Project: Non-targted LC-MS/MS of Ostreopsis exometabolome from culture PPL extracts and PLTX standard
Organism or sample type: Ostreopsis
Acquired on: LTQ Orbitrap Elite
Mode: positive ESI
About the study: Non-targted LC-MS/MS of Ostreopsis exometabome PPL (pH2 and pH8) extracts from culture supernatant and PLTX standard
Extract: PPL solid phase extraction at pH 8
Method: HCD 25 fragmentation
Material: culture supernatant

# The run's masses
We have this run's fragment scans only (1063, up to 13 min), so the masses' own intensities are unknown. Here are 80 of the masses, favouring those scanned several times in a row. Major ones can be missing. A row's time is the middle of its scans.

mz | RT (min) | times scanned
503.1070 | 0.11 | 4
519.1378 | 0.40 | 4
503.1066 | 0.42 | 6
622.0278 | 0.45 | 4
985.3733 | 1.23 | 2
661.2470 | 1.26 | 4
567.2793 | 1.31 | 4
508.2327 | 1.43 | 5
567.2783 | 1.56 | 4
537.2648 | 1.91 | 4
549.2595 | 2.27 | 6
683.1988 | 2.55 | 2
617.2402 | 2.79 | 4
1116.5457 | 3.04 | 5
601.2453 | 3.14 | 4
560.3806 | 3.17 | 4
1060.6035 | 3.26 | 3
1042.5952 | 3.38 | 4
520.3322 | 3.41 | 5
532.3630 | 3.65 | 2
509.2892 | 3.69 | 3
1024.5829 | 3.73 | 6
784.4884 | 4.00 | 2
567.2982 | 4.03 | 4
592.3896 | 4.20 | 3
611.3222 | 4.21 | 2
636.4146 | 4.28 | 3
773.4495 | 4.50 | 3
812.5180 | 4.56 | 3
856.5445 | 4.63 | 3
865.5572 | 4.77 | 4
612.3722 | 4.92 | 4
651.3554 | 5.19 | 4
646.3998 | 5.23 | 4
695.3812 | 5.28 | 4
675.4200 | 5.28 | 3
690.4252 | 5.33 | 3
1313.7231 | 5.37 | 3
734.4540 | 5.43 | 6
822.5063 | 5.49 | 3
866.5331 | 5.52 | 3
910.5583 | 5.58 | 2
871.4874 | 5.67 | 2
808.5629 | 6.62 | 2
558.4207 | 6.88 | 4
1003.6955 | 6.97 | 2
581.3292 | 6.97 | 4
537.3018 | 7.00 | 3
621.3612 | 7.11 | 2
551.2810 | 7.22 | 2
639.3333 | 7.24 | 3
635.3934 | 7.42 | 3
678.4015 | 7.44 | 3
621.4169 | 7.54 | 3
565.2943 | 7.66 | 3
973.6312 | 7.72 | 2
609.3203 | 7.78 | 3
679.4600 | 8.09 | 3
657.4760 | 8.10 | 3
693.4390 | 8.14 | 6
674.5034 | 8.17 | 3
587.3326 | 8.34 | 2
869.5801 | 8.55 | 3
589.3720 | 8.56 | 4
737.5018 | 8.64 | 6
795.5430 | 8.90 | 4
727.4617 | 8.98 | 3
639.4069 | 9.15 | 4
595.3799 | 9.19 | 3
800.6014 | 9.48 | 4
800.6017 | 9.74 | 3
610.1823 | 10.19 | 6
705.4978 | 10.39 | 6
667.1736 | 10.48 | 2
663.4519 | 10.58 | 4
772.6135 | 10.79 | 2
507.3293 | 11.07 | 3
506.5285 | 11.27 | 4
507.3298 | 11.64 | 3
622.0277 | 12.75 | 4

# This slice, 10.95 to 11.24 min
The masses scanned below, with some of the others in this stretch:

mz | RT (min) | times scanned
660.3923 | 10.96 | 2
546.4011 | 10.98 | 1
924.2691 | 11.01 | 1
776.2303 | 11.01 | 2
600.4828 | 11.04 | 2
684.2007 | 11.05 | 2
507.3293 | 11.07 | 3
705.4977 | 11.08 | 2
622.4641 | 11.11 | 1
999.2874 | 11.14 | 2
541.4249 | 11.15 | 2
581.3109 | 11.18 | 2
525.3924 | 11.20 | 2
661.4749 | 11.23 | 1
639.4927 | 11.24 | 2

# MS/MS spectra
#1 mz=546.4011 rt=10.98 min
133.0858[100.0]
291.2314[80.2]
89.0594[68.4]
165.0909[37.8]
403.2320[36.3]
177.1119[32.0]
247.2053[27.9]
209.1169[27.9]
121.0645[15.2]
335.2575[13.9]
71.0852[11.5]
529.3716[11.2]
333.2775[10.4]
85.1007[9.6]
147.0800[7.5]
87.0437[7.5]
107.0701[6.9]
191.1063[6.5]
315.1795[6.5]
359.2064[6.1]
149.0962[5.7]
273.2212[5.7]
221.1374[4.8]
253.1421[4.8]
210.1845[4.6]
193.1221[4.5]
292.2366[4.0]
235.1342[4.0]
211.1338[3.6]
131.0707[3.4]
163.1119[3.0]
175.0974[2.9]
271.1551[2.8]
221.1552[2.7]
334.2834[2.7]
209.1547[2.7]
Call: [M+NH4]+ of C29H52O8; a weak lead is CCCCCCCCCc1ccc(OCCOCCOCCOCCOCCOCCOCCO)cc1 or something close to it. (p = 0.52). Likely class: Benzene and substituted derivatives.
Chance of each structure for C29H52O8 [M+NH4]+: CCCCCCCCCc1ccc(OCCOCCOCCOCCOCCOCCOCCO)cc1 (0.11) | CCCCCCC(C)(C)c1ccc(OCCOCCOCCOCCOCCOCCOCCO)cc1 (0.11) | none of these (0.78)
Peak assignments: 529.3716: C29H53O8+ (NH3 lost) | 403.2320: C20H35O8+ | 359.2064: C18H31O7+ | 315.1795: C16H27O6+ | 291.2314: C19H31O2+ | 273.2212: C19H29O+ | 253.1421: C14H21O4+ | 247.2053: C17H27O+ | 210.1845: C13H24NO+ | 209.1169: C12H17O3+ | 193.1221: C12H17O2+ | 191.1063: C12H15O2+ | 165.0909: C10H13O2+ | 149.0962: C10H13O+ | 147.0800: C10H11O+ | 121.0645: C8H9O+ | 107.0701: C4H11O3+ | 87.0437: C4H7O2+ | 85.1007: C6H13+ | 71.0852: C5H11+

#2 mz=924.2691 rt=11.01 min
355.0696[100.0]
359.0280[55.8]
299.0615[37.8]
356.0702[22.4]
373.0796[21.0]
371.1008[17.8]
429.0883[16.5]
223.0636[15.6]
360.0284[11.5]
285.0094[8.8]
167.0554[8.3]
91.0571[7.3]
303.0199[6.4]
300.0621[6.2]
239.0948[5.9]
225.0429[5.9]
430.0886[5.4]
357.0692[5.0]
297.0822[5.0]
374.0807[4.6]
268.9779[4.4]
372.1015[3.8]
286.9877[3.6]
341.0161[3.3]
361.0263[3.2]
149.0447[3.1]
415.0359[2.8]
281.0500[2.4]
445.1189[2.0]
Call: Likely siloxane background ion. (p = 0.95)

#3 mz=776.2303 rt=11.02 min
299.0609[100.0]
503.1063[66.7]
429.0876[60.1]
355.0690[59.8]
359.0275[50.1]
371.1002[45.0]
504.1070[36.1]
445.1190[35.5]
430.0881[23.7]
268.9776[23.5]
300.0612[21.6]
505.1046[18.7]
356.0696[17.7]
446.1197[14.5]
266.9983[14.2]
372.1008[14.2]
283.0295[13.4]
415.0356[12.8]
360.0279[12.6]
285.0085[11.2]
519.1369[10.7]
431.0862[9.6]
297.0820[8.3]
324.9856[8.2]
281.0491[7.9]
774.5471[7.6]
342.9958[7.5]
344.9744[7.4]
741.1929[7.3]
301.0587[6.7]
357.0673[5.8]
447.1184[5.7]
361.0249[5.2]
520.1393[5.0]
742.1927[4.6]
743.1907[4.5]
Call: Likely siloxane background ion. (p = 0.95)

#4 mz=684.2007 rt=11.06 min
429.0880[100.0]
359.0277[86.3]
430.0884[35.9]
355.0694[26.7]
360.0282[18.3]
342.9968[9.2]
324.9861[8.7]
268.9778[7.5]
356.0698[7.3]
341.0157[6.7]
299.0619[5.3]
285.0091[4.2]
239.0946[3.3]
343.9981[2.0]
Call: Likely siloxane background ion. (p = 0.95)

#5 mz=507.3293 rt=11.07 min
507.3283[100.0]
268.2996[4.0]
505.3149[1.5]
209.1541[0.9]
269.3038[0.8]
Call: Tentative composition C27H48NaO7+. A better scan would help confirm this.

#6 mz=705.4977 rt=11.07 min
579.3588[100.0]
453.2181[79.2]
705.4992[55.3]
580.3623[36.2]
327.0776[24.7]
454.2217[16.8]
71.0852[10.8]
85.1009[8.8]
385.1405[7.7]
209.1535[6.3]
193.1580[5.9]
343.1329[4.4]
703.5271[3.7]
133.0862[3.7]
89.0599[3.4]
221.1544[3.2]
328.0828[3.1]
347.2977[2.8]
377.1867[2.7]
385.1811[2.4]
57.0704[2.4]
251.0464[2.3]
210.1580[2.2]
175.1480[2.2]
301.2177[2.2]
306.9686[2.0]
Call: Tentative composition C45H70O4P+. (p = 0.72).
Chance of each structure for C45H69O4P [M+H]+: tris(4-nonylphenyl) phosphate, CCCCCCCCCc1ccc(OP(=O)(Oc2ccc(CCCCCCCCC)cc2)Oc2ccc(CCCCCCCCC)cc2)cc1 (0.09) | tris(2-nonylphenyl) phosphate, CCCCCCCCCc1ccccc1OP(=O)(Oc1ccccc1CCCCCCCCC)Oc1ccccc1CCCCCCCCC (0.08) | tris[2-(7-methyloctyl)phenyl] phosphate, CC(C)CCCCCCc1ccccc1OP(=O)(Oc1ccccc1CCCCCCC(C)C)Oc1ccccc1CCCCCCC(C)C (0.04) | none of these (0.79)
Peak assignments: 705.4992: C45H70O4P+ (precursor) | 579.3588: C36H52O4P+ | 453.2181: C27H34O4P+ | 327.0776: C18H16O4P+ | 193.1580: C13H21O+ | 85.1009: C6H13+ | 71.0852: C5H11+

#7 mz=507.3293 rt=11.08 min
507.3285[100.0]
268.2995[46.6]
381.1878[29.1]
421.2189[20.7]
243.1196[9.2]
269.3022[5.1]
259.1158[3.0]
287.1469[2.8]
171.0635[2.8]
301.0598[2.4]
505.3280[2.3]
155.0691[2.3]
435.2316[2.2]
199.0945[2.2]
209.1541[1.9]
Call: Ion C27H48NaO7+, likely [M+Na]+ of C27H48O7; structure open. (p = 0.78).
Chance of each structure for C27H48O7 [M+Na]+: CCCCCCC(C)(C)c1ccc(OCCOCCOCCOCCOCCOCCO)cc1 (0.19) | CCC(C)(CC(C)(C)C)c1ccc(OCCOCCOCCOCCOCCOCCO)cc1 (in silico) (0.04) | CCCCCC(C)(CC)c1ccc(OCCOCCOCCOCCOCCOCCO)cc1 (0.03) | CCC(C)(C)CC(C)(C)c1ccc(OCCOCCOCCOCCOCCOCCO)cc1 (in silico) (0.03) | none of these (0.71)
Peak assignments: 507.3285: C27H48NaO7+ (precursor) | 421.2189: C21H34NaO7+ (C6H14 lost) | 381.1878: C18H30NaO7+ | 287.1469: C12H24NaO6+ | 243.1196: C10H20NaO5+ | 209.1541: C13H21O2+ | 199.0945: C8H16NaO4+ | 155.0691: C8H11O3+

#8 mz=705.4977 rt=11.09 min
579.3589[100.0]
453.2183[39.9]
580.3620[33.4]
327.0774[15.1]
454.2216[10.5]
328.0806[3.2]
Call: Ion C45H70O4P+, likely [M+H]+ of C45H69O4P; structure open. (p = 0.70). Likely class: Organic phosphoric acids and derivatives.
Chance of each structure for C45H69O4P [M+H]+: tris(4-nonylphenyl) phosphate, CCCCCCCCCc1ccc(OP(=O)(Oc2ccc(CCCCCCCCC)cc2)Oc2ccc(CCCCCCCCC)cc2)cc1 (0.09) | tris(2-nonylphenyl) phosphate, CCCCCCCCCc1ccccc1OP(=O)(Oc1ccccc1CCCCCCCCC)Oc1ccccc1CCCCCCCCC (0.08) | tris[2-(7-methyloctyl)phenyl] phosphate, CC(C)CCCCCCc1ccccc1OP(=O)(Oc1ccccc1CCCCCCC(C)C)Oc1ccccc1CCCCCCC(C)C (0.04) | none of these (0.79)
Peak assignments: 579.3589: C36H52O4P+ | 453.2183: C27H34O4P+ | 327.0774: C18H16O4P+

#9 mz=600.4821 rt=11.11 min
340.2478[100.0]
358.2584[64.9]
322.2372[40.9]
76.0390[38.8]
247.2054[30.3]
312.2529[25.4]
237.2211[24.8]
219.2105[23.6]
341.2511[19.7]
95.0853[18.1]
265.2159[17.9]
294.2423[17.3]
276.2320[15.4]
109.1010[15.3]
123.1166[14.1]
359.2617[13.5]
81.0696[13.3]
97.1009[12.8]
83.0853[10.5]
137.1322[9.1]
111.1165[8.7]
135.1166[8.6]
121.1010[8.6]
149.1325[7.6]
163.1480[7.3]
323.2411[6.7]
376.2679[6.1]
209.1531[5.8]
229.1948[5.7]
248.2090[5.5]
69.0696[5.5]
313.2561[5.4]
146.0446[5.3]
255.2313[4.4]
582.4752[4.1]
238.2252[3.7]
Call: Ion C34H66NO7+, likely [M+H]+ of C34H65NO7; structure open. (p = 0.99).
Peak assignments: 376.2679: C19H38NO6+ | 358.2584: C19H36NO5+ | 340.2478: C19H34NO4+ | 322.2372: C19H32NO3+ | 312.2529: C18H34NO3+ | 294.2423: C18H32NO2+ | 276.2320: C18H30NO+ | 265.2159: C17H29O2+ | 255.2313: C16H31O2+ | 247.2054: C17H27O+ | 237.2211: C16H29O+ | 229.1948: C17H25+ | 219.2105: C16H27+ | 209.1531: C13H21O2+ | 163.1480: C12H19+ | 149.1325: C11H17+ | 146.0446: C5H8NO4+ | 137.1322: C10H17+ | 135.1166: C10H15+ | 123.1166: C9H15+ | 121.1010: C9H13+ | 111.1165: C8H15+ | 109.1010: C8H13+ | 97.1009: C7H13+ | 95.0853: C7H11+ | 83.0853: C6H11+ | 81.0696: C6H9+ | 76.0390: C2H6NO2+ | 69.0696: C5H9+

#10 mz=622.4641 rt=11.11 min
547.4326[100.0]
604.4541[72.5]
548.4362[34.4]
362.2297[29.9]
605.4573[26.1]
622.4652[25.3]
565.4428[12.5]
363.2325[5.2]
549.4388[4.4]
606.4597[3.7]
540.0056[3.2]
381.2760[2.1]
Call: Elutes with scan 9, and together they fit one molecule, C34H65NO7, as [M+H]+ there and [M+Na]+ here. So this ion is probably C34H65NNaO7+.
Peak assignments: 622.4652: C34H65NNaO7+ (precursor) | 604.4541: C34H63NNaO6+ (H2O lost) | 547.4326: C32H60NaO5+ (C2H5NO2 lost) | 362.2297: C19H33NNaO4+

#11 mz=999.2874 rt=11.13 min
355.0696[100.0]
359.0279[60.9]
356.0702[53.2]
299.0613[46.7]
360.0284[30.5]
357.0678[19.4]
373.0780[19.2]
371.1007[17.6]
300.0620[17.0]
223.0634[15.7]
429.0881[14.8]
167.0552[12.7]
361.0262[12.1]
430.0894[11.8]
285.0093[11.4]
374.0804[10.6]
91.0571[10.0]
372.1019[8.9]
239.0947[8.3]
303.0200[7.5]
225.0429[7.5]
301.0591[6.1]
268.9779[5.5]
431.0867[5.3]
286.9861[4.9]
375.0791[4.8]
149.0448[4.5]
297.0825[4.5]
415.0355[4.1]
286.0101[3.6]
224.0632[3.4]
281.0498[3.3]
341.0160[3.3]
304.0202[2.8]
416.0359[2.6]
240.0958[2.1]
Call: Likely siloxane background ion. (p = 0.95)

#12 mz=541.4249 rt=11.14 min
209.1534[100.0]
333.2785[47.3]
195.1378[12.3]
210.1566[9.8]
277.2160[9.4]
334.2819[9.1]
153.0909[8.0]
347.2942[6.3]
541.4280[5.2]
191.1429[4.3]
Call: Tentative composition C35H57O4+. (p = 0.61).
Peak assignments: 541.4280: C35H57O4+ (precursor) | 347.2942: C23H39O2+ | 333.2785: C22H37O2+ | 277.2160: C18H29O2+ | 209.1534: C13H21O2+ | 195.1378: C12H19O2+ | 191.1429: C13H19O+ | 153.0909: C9H13O2+

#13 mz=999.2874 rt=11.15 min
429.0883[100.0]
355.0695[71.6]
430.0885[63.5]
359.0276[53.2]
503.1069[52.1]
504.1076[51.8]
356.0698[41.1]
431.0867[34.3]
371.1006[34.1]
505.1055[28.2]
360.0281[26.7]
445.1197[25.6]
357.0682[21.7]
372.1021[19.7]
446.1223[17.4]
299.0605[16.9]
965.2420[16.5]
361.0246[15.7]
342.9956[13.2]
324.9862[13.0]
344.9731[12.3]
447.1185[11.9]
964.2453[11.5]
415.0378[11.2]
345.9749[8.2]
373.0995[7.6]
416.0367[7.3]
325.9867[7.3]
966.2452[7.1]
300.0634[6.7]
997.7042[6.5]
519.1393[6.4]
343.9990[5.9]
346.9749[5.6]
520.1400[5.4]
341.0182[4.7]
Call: Likely siloxane background ion. (p = 0.95)

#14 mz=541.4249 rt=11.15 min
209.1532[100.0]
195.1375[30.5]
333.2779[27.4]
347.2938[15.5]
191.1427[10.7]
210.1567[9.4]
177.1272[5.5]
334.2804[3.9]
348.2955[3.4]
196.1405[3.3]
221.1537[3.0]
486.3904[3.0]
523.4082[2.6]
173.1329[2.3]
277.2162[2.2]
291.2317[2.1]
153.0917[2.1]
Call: Tentative composition C35H57O4+. (p = 0.61).
Peak assignments: 347.2938: C23H39O2+ | 333.2779: C22H37O2+ | 209.1532: C13H21O2+ | 195.1375: C12H19O2+ | 191.1427: C13H19O+ | 177.1272: C12H17O+

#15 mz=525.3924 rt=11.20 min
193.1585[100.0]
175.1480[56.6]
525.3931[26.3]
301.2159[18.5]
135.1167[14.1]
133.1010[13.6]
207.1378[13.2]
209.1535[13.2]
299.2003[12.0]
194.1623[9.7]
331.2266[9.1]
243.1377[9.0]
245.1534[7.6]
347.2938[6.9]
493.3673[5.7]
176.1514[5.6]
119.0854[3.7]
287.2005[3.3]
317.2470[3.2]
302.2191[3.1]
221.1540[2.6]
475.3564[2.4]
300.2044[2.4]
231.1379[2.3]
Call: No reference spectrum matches. Candidate ion formulas, none certain: C34H53O4+ 0.58. Under C34H53O4+: assigned product ions: 493.3673 C33H49O3+, 347.2938 C23H39O2+, 331.2266 C21H31O3+, 301.2159 C20H29O2+, 299.2003 C20H27O2+, 245.1534 C16H21O2+, 243.1377 C16H19O2+, 209.1535 C13H21O2+, 207.1378 C13H19O2+, 193.1585 C13H21O+, 175.1480 C13H19+, 135.1167 C10H15+.

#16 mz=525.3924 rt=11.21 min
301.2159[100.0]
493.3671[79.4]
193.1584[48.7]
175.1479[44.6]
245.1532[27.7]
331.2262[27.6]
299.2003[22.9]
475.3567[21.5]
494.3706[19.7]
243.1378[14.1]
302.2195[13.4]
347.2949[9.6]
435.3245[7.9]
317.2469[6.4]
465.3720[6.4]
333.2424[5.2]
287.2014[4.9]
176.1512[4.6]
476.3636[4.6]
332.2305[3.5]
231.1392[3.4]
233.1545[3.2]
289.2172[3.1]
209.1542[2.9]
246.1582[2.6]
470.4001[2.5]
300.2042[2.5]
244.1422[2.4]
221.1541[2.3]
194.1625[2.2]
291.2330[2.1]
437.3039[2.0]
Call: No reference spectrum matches. Candidate ion formulas, none certain: C34H53O4+ 0.55. Under C34H53O4+: fragment formulas: 493.3671 C33H49O3+, 475.3567 C33H47O2+, 465.3720 C32H49O2+, 435.3245 C30H43O2+, 347.2949 C23H39O2+, 333.2424 C21H33O3+, 331.2262 C21H31O3+, 317.2469 C21H33O2+, 301.2159 C20H29O2+, 299.2003 C20H27O2+, 287.2014 C19H27O2+, 245.1532 C16H21O2+, 243.1378 C16H19O2+, 193.1584 C13H21O+, 175.1479 C13H19+. Neutral losses: CH4O to 493.3671.

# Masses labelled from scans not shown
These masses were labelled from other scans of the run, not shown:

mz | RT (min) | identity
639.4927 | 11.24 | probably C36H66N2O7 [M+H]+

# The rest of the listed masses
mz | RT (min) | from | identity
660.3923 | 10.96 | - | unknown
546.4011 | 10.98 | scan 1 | tentatively CCCCCCCCCc1ccc(OCCOCCOCCOCCOCCOCCOCCO)cc1 or an isomer, C29H52O8 [M+NH4]+, usually a lab contaminant
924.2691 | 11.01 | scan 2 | probably a siloxane background ion
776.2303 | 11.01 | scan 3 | probably a siloxane background ion
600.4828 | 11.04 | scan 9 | probably C34H65NO7 [M+H]+
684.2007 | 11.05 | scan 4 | probably a siloxane background ion
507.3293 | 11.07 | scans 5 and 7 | probably C27H48O7 [M+Na]+
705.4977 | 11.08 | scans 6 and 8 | probably C45H69O4P [M+H]+
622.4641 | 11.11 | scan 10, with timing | probably [M+Na]+ of the molecule that gives 600.4828 (C34H65NO7)
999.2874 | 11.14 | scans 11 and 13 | probably a siloxane background ion
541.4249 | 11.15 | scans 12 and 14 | tentatively C35H57O4+
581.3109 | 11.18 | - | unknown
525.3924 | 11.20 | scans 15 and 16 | unknown
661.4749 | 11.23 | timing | probably [M+Na]+ of the molecule that gives 639.4927 (C36H66N2O7)

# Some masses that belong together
- At 11.04 min, 2 masses probably come from one molecule, C34H65NO7: 600.4828 [M+H]+ and 622.4641 [M+Na]+.
- At 11.24 min, 2 masses probably come from one molecule, C36H66N2O7: 639.4927 [M+H]+ and 661.4749 [M+Na]+.